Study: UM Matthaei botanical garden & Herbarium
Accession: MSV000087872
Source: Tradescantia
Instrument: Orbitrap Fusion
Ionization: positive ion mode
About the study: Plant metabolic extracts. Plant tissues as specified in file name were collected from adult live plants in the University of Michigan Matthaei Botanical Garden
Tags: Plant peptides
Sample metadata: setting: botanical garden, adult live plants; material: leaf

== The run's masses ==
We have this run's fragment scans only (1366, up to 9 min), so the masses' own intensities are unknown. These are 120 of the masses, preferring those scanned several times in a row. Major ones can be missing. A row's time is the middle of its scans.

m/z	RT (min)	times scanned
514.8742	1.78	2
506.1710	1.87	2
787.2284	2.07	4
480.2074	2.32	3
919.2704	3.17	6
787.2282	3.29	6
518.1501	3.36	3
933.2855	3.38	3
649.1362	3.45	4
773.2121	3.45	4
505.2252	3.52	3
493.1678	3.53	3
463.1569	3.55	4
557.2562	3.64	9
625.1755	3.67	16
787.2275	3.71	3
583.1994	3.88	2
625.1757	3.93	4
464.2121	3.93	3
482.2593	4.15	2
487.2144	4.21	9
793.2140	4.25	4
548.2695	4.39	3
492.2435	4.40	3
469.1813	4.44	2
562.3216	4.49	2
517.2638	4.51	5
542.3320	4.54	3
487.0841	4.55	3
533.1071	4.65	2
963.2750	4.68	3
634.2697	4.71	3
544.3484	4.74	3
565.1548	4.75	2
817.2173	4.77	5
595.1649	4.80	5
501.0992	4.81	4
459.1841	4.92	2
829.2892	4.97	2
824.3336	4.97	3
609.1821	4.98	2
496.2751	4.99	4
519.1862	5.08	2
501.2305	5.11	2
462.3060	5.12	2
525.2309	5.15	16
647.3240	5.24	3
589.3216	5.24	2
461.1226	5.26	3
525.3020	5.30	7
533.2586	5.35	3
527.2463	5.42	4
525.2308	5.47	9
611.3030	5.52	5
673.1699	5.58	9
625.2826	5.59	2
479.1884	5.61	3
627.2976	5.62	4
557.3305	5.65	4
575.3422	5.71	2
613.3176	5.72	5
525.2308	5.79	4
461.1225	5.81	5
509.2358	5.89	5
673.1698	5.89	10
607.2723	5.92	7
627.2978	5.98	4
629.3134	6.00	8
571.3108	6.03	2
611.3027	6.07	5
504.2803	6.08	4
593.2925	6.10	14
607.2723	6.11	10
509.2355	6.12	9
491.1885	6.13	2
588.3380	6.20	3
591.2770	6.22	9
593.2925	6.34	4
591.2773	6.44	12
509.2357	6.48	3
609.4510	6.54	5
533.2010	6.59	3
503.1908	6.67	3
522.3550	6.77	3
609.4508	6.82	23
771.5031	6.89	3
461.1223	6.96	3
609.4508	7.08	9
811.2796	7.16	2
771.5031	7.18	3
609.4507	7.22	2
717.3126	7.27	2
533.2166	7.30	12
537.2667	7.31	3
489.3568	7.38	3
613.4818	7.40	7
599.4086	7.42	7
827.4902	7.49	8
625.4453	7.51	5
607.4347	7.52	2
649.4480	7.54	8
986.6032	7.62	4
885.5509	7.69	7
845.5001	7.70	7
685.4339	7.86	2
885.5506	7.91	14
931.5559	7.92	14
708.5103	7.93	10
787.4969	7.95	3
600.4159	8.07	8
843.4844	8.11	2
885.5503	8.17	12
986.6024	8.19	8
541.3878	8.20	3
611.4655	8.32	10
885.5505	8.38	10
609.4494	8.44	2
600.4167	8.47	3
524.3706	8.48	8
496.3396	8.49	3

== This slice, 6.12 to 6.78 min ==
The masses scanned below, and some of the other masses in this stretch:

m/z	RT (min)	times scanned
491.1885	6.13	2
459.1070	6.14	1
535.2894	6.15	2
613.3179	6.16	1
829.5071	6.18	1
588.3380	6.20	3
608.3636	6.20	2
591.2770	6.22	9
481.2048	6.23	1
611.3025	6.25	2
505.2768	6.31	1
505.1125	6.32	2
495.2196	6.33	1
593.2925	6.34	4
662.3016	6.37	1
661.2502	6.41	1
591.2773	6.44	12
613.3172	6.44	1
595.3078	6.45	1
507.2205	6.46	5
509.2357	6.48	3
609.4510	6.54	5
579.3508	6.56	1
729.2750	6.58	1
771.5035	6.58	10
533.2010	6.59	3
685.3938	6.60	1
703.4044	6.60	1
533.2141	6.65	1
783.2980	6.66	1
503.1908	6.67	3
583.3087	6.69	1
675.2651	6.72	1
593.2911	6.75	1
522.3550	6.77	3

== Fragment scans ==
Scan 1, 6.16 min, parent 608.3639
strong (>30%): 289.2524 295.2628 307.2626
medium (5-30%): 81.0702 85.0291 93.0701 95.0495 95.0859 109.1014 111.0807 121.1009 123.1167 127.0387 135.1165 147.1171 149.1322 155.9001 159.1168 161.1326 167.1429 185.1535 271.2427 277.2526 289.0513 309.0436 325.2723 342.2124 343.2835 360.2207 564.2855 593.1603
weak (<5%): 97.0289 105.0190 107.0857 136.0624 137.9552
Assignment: Best ion formula, uncertain: C29H54NO12+.
Peak formulas, by exact mass: m/z 81.0702 C6H9+; m/z 85.0291 C4H5O2+; m/z 93.0701 C7H9+; m/z 95.0495 C6H7O+; m/z 95.0859 C7H11+; m/z 97.0289 C5H5O2+; m/z 105.0190 C3H5O4+; m/z 107.0857 C8H11+; m/z 109.1014 C8H13+; m/z 111.0807 C7H11O+; m/z 121.1009 C9H13+; m/z 123.1167 C9H15+; m/z 127.0387 C6H7O3+; m/z 135.1165 C10H15+; m/z 147.1171 C11H15+; m/z 149.1322 C11H17+; m/z 159.1168 C12H15+; m/z 161.1326 C12H17+; m/z 167.1429 C11H19O+; m/z 185.1535 C11H21O2+; m/z 271.2427 C20H31+; m/z 277.2526 C19H33O+; m/z 289.2524 C20H33O+; m/z 295.2628 C19H35O2+; m/z 342.2124 C14H32NO8+

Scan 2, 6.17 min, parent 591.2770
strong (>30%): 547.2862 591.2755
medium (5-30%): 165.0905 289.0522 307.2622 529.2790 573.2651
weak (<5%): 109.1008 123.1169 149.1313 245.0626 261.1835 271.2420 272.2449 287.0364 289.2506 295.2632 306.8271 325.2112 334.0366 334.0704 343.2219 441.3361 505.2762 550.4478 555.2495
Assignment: Likely formula C29H44O11 ([M+Na]+, ion C29H44NaO11+).

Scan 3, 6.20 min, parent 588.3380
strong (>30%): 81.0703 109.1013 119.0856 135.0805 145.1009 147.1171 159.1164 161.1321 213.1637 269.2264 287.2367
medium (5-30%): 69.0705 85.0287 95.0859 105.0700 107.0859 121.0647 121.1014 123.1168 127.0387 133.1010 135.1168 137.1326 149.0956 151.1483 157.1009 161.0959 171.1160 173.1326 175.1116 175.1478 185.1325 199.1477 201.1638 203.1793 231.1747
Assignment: [M+NH4]+ of C29H46O11; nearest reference C(=O)(CC(=O)O)OCC=C(C)CCC1C(=C)C(OC2OC(CO)C(O)C(O)C2O)CC2C(C)(C)C(O)CCC12C, or a close isomer.
Peak formulas, by exact mass: m/z 69.0705 C5H9+; m/z 81.0703 C6H9+; m/z 85.0287 C4H5O2+; m/z 95.0859 C7H11+; m/z 105.0700 C8H9+; m/z 107.0859 C8H11+; m/z 109.1013 C8H13+; m/z 119.0856 C9H11+; m/z 121.0647 C8H9O+; m/z 121.1014 C9H13+; m/z 123.1168 C9H15+; m/z 133.1010 C10H13+; m/z 135.1168 C10H15+; m/z 137.1326 C10H17+; m/z 145.1009 C11H13+; m/z 147.1171 C11H15+; m/z 157.1009 C12H13+; m/z 159.1164 C12H15+; m/z 161.1321 C12H17+; m/z 173.1326 C13H17+; m/z 175.1478 C13H19+; m/z 185.1325 C14H17+; m/z 199.1477 C15H19+; m/z 201.1638 C15H21+; m/z 213.1637 C16H21+; m/z 269.2264 C20H29+; m/z 287.2367 C20H31O+

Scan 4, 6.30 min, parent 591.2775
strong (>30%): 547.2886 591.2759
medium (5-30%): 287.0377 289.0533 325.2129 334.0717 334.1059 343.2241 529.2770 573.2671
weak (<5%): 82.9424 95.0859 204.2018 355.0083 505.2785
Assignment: Likely formula C29H44O11 ([M+Na]+, ion C29H44NaO11+).
Peak formulas, by exact mass: m/z 95.0859 C7H11+; m/z 287.0377 C9H12NaO9+; m/z 289.0533 C9H14NaO9+; m/z 334.1059 C17H18O7+•; m/z 343.2241 C20H32NaO3+; m/z 505.2785 C26H42NaO8+ (C3H2O3 lost); m/z 529.2770 C28H42NaO8+ (CH2O3 lost); m/z 547.2886 C28H44NaO9+ (CO2 lost); m/z 573.2671 C29H42NaO10+ (H2O lost); m/z 591.2759 C29H44NaO11+ precursor

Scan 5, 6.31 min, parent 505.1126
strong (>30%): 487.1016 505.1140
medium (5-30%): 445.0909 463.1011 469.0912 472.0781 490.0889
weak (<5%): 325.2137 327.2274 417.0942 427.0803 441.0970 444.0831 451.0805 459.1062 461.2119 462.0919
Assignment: The ion is C27H21O10+. This scan alone may not settle the call.

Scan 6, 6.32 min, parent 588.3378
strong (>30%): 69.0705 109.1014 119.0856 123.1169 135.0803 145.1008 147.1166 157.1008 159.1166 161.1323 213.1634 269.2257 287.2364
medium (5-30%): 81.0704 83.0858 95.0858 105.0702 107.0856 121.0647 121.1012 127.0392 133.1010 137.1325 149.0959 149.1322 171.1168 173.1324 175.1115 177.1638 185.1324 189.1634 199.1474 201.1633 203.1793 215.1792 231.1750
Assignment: The ion is C29H50NO11+. Class: Prenol lipids.
Peak formulas, by exact mass: m/z 69.0705 C5H9+; m/z 81.0704 C6H9+; m/z 83.0858 C6H11+; m/z 95.0858 C7H11+; m/z 105.0702 C8H9+; m/z 107.0856 C8H11+; m/z 109.1014 C8H13+; m/z 119.0856 C9H11+; m/z 121.0647 C8H9O+; m/z 121.1012 C9H13+; m/z 123.1169 C9H15+; m/z 127.0392 C6H7O3+; m/z 133.1010 C10H13+; m/z 135.0803 C9H11O+; m/z 137.1325 C10H17+; m/z 145.1008 C11H13+; m/z 147.1166 C11H15+; m/z 149.0959 C10H13O+; m/z 149.1322 C11H17+; m/z 157.1008 C12H13+; m/z 159.1166 C12H15+; m/z 161.1323 C12H17+; m/z 171.1168 C13H15+; m/z 173.1324 C13H17+; m/z 175.1115 C12H15O+; m/z 177.1638 C13H21+; m/z 185.1324 C14H17+; m/z 189.1634 C14H21+; m/z 201.1633 C15H21+; m/z 203.1793 C15H23+; m/z 213.1634 C16H21+; m/z 215.1792 C16H23+; m/z 231.1750 C16H23O+

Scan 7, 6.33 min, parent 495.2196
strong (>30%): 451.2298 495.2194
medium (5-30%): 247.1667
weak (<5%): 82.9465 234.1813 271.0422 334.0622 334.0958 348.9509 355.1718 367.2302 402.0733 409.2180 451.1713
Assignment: Best ion formula, uncertain: C23H36NaO10+.

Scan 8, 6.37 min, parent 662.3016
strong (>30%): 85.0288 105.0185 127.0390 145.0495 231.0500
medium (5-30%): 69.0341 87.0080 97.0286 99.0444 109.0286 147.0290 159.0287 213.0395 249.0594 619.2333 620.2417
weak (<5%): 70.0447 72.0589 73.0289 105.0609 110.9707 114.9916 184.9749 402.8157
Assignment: Likely formula C30H44O15 ([M+NH4]+, ion C30H48NO15+). Class: Prenol lipids.
Peak formulas, by exact mass: m/z 69.0341 C4H5O+; m/z 73.0289 C3H5O2+; m/z 85.0288 C4H5O2+; m/z 87.0080 C3H3O3+; m/z 97.0286 C5H5O2+; m/z 99.0444 C5H7O2+; m/z 105.0185 C3H5O4+; m/z 109.0286 C6H5O2+; m/z 127.0390 C6H7O3+; m/z 145.0495 C6H9O4+; m/z 147.0290 C5H7O5+; m/z 159.0287 C6H7O5+; m/z 213.0395 C9H9O6+; m/z 231.0500 C9H11O7+

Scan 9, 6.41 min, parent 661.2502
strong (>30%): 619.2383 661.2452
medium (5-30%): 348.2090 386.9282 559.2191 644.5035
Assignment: Formula candidates: C33H41O14+, score 0.08.

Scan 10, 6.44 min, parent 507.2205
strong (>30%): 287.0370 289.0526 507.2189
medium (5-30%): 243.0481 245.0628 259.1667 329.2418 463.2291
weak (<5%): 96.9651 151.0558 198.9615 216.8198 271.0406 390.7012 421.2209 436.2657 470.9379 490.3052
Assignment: Likely formula C24H36O10 ([M+Na]+, ion C24H36NaO10+).
Peak formulas, by exact mass: m/z 243.0481 C8H12NaO7+; m/z 245.0628 C8H14NaO7+; m/z 259.1667 C15H24NaO2+; m/z 287.0370 C9H12NaO9+; m/z 289.0526 C9H14NaO9+; m/z 421.2209 C21H34NaO7+ (C3H2O3 lost); m/z 507.2189 C24H36NaO10+ precursor

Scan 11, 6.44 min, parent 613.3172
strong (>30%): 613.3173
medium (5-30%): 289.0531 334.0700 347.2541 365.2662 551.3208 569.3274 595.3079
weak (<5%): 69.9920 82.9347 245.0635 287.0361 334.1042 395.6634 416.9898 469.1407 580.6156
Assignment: Likely formula C29H50O12 ([M+Na]+, ion C29H50NaO12+).

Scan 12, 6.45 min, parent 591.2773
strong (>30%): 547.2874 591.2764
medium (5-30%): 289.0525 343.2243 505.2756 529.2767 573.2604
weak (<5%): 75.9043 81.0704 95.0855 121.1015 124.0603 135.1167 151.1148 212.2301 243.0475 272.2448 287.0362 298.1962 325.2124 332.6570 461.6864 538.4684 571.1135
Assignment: Likely formula C29H44O11 ([M+Na]+, ion C29H44NaO11+).
Peak formulas, by exact mass: m/z 135.1167 C10H15+; m/z 343.2243 C20H32NaO3+; m/z 547.2874 C28H44NaO9+ (CO2 lost); m/z 591.2764 C29H44NaO11+ precursor

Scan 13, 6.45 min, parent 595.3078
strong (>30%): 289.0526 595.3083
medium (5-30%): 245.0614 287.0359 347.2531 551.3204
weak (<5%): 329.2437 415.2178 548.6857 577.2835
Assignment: Likely formula C29H48O11 ([M+Na]+, ion C29H48NaO11+).

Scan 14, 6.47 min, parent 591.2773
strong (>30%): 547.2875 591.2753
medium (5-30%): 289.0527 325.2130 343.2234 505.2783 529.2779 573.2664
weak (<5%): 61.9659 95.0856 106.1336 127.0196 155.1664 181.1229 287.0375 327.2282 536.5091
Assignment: Likely formula C29H44O11 ([M+Na]+, ion C29H44NaO11+).
Peak formulas, by exact mass: m/z 95.0856 C7H11+; m/z 181.1229 C11H17O2+; m/z 287.0375 C9H12NaO9+; m/z 289.0527 C9H14NaO9+; m/z 505.2783 C26H42NaO8+ (C3H2O3 lost); m/z 529.2779 C28H42NaO8+ (CH2O3 lost); m/z 547.2875 C28H44NaO9+ (CO2 lost); m/z 591.2753 C29H44NaO11+ precursor

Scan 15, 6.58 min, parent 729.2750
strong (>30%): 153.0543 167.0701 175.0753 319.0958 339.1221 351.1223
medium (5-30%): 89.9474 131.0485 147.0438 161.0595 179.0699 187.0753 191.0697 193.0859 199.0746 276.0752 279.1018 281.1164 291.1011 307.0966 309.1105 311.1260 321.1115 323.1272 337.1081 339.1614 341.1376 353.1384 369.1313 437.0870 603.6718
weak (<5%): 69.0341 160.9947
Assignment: Likely formula C37H44O15 ([M+H]+, ion C37H45O15+).
Peak formulas, by exact mass: m/z 131.0485 C9H7O+; m/z 147.0438 C9H7O2+; m/z 153.0543 C8H9O3+; m/z 161.0595 C10H9O2+; m/z 167.0701 C9H11O3+; m/z 175.0753 C11H11O2+; m/z 179.0699 C10H11O3+; m/z 187.0753 C12H11O2+; m/z 191.0697 C11H11O3+; m/z 193.0859 C11H13O3+; m/z 279.1018 C18H15O3+; m/z 307.0966 C19H15O4+; m/z 337.1081 C20H17O5+; m/z 353.1384 C21H21O5+; m/z 437.0870 C23H17O9+

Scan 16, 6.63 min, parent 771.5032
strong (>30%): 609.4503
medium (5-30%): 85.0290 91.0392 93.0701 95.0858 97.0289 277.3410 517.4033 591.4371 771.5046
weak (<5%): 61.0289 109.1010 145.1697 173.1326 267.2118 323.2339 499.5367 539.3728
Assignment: Fragments with one fitting formula: 97.0289 C5H5O2+, 95.0858 C7H11+, 93.0701 C7H9+, 91.0392 C3H7O3+, 85.0290 C4H5O2+.

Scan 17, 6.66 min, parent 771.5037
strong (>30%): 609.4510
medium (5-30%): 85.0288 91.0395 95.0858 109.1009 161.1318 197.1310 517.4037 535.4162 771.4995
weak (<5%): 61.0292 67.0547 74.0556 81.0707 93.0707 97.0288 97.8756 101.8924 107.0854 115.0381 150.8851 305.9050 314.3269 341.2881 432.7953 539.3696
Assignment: Fragments with one fitting formula: 109.1009 C8H13+, 95.0858 C7H11+, 91.0395 C3H7O3+, 85.0288 C4H5O2+.

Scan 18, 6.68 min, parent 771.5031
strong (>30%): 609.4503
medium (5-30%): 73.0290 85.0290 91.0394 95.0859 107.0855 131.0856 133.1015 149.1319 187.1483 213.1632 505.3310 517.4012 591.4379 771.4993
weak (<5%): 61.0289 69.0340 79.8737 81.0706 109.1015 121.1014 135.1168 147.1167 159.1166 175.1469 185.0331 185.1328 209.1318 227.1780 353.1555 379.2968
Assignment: Fragments with one fitting formula: 133.1015 C10H13+, 131.0856 C10H11+, 107.0855 C8H11+, 95.0859 C7H11+, 91.0394 C3H7O3+, 85.0290 C4H5O2+, 73.0290 C3H5O2+.

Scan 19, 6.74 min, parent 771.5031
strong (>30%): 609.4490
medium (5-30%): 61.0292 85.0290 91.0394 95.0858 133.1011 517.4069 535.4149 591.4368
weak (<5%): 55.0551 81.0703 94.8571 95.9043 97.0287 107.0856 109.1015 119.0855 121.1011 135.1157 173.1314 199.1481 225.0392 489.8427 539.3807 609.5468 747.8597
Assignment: Fragments with one fitting formula: 133.1011 C10H13+, 95.0858 C7H11+, 91.0394 C3H7O3+, 85.0290 C4H5O2+.

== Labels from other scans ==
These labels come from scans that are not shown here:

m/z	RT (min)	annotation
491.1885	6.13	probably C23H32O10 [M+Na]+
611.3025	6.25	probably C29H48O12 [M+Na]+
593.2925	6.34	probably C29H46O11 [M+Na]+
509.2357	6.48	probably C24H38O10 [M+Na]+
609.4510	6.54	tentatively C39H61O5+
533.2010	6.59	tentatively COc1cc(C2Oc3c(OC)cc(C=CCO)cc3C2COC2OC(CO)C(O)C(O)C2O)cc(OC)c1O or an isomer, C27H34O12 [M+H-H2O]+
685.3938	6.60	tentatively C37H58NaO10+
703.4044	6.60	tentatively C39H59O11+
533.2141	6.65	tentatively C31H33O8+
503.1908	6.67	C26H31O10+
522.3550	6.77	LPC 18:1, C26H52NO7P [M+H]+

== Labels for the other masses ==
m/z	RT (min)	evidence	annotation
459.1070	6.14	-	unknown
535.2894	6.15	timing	probably [M+H-2H2O]+ of the molecule that gives 588.3380 (C29H46O11)
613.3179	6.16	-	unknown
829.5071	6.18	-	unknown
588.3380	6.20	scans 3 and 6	tentatively C=C1C(OC2OC(CO)C(O)C(O)C2O)CC2C(C)(C)C(O)CCC2(C)C1CCC(C)=CCOC(=O)CC(=O)O or an isomer, C29H46O11 [M+NH4]+
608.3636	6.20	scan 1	tentatively C29H54NO12+
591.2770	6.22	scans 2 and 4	probably C29H44O11 [M+Na]+
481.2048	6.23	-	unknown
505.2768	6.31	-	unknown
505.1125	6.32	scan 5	probably C27H21O10+
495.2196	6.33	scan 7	tentatively C23H36NaO10+
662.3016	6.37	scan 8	probably C30H44O15 [M+NH4]+
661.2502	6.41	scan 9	unknown
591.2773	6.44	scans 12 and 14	probably C29H44O11 [M+Na]+
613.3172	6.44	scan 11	probably C29H50O12 [M+Na]+
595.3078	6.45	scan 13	probably C29H48O11 [M+Na]+
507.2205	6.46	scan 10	probably C24H36O10 [M+Na]+
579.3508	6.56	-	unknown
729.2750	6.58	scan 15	probably C37H44O15 [M+H]+
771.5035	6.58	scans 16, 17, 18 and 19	unknown
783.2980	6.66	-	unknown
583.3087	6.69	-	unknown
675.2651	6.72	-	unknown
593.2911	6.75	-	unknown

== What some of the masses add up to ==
- At 6.20 min, 2 masses probably come from one molecule, tentatively C=C1C(OC2OC(CO)C(O)C(O)C2O)CC2C(C)(C)C(O)CCC2(C)C1CCC(C)=CCOC(=O)CC(=O)O or an isomer (C29H46O11): 588.3380 [M+NH4]+ and 535.2894 [M+H-2H2O]+.